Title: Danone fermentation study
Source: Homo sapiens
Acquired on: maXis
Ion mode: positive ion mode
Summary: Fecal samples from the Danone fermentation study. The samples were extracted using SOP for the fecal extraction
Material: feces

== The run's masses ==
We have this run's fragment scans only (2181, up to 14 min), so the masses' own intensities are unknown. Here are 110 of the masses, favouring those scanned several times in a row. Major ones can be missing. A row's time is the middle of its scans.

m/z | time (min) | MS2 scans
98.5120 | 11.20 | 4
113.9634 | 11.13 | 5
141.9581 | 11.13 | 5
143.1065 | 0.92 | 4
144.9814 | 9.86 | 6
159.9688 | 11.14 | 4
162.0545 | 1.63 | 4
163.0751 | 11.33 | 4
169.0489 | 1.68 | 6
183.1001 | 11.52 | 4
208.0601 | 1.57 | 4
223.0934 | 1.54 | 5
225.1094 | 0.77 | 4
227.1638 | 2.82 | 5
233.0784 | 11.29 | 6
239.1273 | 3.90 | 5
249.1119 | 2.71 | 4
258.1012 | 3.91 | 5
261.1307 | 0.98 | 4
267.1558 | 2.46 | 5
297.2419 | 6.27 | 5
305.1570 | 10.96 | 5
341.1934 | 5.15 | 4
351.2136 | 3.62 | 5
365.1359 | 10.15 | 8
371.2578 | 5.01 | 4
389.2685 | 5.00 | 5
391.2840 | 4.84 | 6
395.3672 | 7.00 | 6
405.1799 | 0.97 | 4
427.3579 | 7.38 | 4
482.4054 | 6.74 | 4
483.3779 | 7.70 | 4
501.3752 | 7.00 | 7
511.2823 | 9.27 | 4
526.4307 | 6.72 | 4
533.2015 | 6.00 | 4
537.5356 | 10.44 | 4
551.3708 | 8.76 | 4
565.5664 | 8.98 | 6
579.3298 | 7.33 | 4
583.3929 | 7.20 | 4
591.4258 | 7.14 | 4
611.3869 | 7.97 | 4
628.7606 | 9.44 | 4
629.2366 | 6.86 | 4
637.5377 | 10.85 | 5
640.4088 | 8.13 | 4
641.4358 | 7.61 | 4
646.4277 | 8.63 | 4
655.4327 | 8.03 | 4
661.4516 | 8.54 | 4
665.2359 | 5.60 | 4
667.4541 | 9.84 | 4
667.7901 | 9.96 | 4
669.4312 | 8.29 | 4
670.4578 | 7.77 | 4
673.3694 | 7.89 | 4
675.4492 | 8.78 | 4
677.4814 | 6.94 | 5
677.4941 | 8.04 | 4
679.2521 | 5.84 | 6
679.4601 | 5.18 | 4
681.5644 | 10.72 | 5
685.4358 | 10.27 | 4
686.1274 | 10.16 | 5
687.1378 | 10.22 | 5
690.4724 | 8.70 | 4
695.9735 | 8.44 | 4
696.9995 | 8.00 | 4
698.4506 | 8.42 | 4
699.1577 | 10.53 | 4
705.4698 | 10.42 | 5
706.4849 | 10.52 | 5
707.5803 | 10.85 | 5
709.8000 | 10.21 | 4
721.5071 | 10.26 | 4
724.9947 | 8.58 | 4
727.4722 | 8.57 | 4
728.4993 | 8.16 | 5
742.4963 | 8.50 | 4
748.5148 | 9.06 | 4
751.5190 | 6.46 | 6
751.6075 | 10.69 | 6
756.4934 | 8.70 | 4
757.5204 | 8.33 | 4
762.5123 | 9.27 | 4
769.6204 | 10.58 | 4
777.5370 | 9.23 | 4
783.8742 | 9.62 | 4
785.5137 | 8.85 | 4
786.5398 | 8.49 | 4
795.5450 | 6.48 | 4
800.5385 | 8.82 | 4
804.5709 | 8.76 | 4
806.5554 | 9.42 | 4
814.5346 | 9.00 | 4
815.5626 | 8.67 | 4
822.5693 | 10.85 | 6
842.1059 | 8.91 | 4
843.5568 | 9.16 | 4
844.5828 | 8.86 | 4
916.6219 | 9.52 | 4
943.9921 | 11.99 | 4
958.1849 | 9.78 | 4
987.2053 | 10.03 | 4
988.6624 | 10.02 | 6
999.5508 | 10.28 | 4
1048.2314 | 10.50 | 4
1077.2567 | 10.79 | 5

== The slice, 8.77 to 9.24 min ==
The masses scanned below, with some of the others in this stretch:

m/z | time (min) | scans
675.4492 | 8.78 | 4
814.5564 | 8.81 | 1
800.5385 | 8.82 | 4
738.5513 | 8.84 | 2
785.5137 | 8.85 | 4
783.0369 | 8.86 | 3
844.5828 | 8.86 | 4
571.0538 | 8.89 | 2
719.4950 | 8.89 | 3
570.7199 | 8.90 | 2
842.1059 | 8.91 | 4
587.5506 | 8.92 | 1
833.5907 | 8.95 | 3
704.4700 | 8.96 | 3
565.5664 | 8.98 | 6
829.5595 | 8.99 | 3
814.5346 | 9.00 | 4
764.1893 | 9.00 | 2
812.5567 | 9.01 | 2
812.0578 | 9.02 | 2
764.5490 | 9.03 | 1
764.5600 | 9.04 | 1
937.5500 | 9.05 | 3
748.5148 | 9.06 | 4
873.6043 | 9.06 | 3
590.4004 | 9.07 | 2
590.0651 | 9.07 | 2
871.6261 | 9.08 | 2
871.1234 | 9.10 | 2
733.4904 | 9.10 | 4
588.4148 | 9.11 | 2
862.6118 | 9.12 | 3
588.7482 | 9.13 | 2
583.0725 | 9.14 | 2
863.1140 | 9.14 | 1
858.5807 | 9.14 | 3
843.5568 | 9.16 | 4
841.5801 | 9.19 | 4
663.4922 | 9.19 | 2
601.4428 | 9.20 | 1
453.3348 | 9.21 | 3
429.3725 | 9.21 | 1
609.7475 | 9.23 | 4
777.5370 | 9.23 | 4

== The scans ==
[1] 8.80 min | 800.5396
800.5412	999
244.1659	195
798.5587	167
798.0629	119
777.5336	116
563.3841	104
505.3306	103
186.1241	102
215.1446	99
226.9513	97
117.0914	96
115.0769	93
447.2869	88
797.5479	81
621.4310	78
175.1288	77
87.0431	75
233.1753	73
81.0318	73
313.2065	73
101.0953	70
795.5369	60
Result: Ion formula probably C43H79NO10P+. A better scan would help confirm this.

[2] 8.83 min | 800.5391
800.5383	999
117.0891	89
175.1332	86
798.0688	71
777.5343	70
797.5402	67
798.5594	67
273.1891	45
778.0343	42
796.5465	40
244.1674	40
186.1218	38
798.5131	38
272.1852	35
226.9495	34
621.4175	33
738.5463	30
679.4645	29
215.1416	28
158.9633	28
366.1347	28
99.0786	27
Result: Ion formula probably C43H79NO10P+. A better scan would help confirm this.

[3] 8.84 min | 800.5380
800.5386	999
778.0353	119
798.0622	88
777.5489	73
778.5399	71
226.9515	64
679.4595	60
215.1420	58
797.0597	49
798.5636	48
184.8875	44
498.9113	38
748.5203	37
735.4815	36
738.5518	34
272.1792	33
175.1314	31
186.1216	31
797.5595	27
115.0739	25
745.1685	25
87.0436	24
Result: Ion formula probably C43H79NO10P+. A better scan would help confirm this.

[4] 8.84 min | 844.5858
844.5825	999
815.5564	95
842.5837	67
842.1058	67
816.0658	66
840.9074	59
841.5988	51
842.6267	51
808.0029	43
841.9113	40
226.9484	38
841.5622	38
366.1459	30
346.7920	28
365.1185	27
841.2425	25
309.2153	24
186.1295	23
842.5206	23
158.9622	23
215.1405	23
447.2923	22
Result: Tentatively the lipid PE 44:7;O (C49H84NO9P, [M+H-H2O]+).

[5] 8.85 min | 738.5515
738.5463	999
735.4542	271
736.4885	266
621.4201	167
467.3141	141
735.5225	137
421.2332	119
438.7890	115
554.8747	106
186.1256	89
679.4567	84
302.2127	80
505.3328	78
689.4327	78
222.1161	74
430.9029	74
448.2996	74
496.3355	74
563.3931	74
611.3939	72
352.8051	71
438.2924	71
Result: The ion is C40H77NNaO9+. Another ion of the same compound would help confirm this.

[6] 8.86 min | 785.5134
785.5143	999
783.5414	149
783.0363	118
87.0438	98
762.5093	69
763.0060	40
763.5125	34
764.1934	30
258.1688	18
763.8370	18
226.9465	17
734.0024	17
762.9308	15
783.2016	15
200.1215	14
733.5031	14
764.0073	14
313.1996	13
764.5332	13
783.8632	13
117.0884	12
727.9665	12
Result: By mass alone: 87.0438 C4H7O2+. No confident formula. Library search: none.

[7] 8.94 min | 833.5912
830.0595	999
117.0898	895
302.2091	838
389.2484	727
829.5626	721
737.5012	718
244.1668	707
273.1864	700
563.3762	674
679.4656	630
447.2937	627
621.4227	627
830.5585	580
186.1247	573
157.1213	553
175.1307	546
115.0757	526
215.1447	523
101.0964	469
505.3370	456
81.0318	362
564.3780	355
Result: By mass alone: 115.0757 C6H11O2+, 101.0964 C6H13O+. No confident formula. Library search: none.

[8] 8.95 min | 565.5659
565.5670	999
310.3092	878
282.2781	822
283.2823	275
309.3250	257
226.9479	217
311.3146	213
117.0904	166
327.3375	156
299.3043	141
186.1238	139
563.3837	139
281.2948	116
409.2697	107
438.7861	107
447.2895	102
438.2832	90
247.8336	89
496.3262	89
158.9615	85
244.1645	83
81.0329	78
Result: Ion formula probably C36H73N2O2+.
Candidates for C36H72N2O2 [M+H]+, with the chance of each: N-[2-(hexadecanoylamino)ethyl]octadecanamide, CCCCCCCCCCCCCCCCCC(=O)NCCNC(=O)CCCCCCCCCCCCCCC: 0.21 | N-[4-(hexadecanoylamino)butyl]hexadecanamide, CCCCCCCCCCCCCCCC(=O)NCCCCNC(=O)CCCCCCCCCCCCCCC: 0.09 | other: 0.70

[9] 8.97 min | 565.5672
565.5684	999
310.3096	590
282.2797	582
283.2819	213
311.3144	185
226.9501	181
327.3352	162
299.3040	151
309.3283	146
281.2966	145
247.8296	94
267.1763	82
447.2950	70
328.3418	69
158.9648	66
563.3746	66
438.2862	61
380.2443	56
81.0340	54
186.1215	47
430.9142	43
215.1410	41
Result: Ion formula probably C36H73N2O2+.
Candidates for C36H72N2O2 [M+H]+, with the chance of each: N-[2-(hexadecanoylamino)ethyl]octadecanamide, CCCCCCCCCCCCCCCCCC(=O)NCCNC(=O)CCCCCCCCCCCCCCC: 0.20 | N-[4-(hexadecanoylamino)butyl]hexadecanamide, CCCCCCCCCCCCCCCC(=O)NCCCCNC(=O)CCCCCCCCCCCCCCC: 0.18 | other: 0.62

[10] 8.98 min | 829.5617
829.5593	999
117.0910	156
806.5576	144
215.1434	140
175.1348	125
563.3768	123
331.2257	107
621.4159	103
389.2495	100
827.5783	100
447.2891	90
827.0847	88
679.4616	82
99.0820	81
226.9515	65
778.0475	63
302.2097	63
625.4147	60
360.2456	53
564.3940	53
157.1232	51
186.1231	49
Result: By mass alone: 117.0910 C6H13O2+. No confident formula. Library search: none.

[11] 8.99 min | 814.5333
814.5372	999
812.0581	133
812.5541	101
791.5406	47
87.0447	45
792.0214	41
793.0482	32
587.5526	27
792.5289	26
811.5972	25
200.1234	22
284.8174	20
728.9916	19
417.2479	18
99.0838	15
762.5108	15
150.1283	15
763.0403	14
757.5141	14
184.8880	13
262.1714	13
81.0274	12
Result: By mass alone: 150.1283 C10H16N+, 87.0447 C4H7O2+. No confident formula. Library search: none.

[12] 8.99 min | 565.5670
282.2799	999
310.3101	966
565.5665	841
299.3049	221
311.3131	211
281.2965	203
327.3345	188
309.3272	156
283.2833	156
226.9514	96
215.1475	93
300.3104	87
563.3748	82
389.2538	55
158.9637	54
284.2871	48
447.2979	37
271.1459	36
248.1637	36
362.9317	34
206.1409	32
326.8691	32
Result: Likely N-[2-(hexadecanoylamino)ethyl]octadecanamide, CCCCCCCCCCCCCCCCCC(=O)NCCNC(=O)CCCCCCCCCCCCCCC or a close isomer (C36H72N2O2, [M+H]+). Class: Fatty Acyls. A better scan would help confirm this.

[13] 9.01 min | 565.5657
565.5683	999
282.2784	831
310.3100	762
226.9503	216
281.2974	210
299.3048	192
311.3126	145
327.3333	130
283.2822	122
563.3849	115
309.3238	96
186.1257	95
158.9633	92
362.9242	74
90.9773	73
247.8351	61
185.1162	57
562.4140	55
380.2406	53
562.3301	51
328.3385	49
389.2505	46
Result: Likely N-[2-(hexadecanoylamino)ethyl]octadecanamide, CCCCCCCCCCCCCCCCCC(=O)NCCNC(=O)CCCCCCCCCCCCCCC or a close isomer (C36H72N2O2, [M+H]+). Class: Fatty Acyls. A better scan would help confirm this.

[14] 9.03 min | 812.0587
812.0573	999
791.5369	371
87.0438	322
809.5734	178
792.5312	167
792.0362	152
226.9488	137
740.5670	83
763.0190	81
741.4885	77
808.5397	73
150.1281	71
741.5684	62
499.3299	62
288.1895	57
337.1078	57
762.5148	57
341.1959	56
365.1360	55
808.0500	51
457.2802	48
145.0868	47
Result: By mass alone: 150.1281 C10H16N+, 87.0438 C4H7O2+. No confident formula. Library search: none.

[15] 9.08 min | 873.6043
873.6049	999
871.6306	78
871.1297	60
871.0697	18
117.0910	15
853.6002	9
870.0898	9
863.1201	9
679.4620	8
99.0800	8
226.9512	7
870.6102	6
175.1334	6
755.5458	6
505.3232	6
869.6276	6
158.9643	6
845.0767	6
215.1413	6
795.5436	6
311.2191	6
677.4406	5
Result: Losses from the precursor: HF to 853.6002. By mass alone: 117.0910 C6H13O2+. No confident formula. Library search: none.

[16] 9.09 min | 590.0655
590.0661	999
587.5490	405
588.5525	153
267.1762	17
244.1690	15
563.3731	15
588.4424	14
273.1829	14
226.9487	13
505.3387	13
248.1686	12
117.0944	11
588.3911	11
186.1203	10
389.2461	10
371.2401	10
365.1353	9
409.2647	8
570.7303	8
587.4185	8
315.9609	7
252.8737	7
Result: Reads as inorganic or metal-containing ion. A better scan would help confirm this.

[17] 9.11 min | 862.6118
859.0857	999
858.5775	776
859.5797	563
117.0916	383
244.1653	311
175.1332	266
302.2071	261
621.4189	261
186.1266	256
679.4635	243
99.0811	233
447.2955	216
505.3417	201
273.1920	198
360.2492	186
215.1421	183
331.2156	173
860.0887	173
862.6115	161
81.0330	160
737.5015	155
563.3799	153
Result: By mass alone: 117.0916 C6H13O2+, 99.0811 C6H11O+. No confident formula. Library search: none.

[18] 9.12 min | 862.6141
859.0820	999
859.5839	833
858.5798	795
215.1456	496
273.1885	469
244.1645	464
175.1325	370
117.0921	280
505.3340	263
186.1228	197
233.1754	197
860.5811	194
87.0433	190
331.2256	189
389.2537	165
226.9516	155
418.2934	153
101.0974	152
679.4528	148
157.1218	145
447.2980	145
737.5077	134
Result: By mass alone: 87.0433 C4H7O2+. No confident formula. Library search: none.

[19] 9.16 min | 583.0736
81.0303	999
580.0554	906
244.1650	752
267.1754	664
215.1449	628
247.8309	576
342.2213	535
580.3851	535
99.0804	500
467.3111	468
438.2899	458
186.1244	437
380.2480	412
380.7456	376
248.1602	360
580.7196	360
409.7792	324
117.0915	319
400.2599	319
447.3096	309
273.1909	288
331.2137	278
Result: By mass alone: 117.0915 C6H13O2+, 99.0804 C6H11O+. No confident formula. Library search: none.

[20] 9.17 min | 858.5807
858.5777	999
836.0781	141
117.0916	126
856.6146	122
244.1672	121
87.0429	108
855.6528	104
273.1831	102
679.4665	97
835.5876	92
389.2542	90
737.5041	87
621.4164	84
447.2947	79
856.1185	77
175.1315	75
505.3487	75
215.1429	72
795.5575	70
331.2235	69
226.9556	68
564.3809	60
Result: By mass alone: 117.0916 C6H13O2+. No confident formula. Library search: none.

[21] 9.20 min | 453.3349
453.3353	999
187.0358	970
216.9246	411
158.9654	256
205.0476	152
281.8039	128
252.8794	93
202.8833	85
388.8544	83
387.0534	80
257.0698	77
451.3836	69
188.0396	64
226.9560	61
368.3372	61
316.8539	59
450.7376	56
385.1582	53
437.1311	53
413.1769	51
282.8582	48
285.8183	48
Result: Ion formula probably C30H45O3+. A better scan would help confirm this. Some main peaks are unassigned, so the spectrum may be mixed.

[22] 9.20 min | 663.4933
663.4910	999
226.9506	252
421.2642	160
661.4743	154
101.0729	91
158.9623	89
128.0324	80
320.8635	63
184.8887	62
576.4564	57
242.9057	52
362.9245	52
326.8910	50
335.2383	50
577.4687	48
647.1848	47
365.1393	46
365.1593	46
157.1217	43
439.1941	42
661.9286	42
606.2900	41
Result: Ion formula probably C36H68N2NaO7+. A better scan would help confirm this.

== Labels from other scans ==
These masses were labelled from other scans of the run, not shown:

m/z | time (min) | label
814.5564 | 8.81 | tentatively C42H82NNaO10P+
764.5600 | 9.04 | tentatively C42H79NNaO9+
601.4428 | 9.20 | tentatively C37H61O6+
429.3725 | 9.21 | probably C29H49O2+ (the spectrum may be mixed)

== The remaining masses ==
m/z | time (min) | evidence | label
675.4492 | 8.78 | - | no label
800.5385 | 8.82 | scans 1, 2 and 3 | tentatively C43H79NO10P+
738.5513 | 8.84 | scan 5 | probably C40H77NNaO9+
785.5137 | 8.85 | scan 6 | no label
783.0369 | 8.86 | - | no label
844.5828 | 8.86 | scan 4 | tentatively PE 44:7;O, C49H84NO9P [M+H-H2O]+
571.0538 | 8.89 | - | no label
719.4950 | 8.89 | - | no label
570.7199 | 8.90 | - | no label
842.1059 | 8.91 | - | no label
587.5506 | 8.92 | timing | probably [M+Na]+ of the molecule that gives 565.5664 (likely N-[2-(hexadecanoylamino)ethyl]octadecanamide or an isomer), usually a lab contaminant
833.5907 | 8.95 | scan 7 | no label
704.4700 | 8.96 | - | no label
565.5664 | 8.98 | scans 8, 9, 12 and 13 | likely N-[2-(hexadecanoylamino)ethyl]octadecanamide or an isomer, C36H72N2O2 [M+H]+, usually a lab contaminant
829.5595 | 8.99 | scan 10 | no label
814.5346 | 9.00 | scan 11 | no label
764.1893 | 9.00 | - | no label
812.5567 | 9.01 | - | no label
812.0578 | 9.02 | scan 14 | no label
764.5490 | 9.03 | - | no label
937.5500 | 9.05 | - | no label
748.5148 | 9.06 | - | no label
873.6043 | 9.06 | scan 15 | no label
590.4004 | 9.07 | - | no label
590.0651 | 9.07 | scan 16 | probably an inorganic or metal-containing ion
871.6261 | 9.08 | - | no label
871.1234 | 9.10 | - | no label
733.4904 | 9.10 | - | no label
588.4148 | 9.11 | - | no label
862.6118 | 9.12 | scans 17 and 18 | no label
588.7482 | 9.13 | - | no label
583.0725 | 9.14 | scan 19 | no label
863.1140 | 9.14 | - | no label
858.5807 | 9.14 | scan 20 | no label
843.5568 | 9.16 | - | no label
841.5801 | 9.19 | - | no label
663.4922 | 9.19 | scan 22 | tentatively C36H68N2NaO7+
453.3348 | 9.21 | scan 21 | tentatively C30H45O3+ (the spectrum may be mixed)
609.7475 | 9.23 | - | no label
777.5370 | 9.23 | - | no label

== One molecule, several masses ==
- At 8.98 min, 2 masses probably come from one molecule, likely N-[2-(hexadecanoylamino)ethyl]octadecanamide or an isomer (C36H72N2O2), usually a lab contaminant: 565.5664 [M+H]+ and 587.5506 [M+Na]+.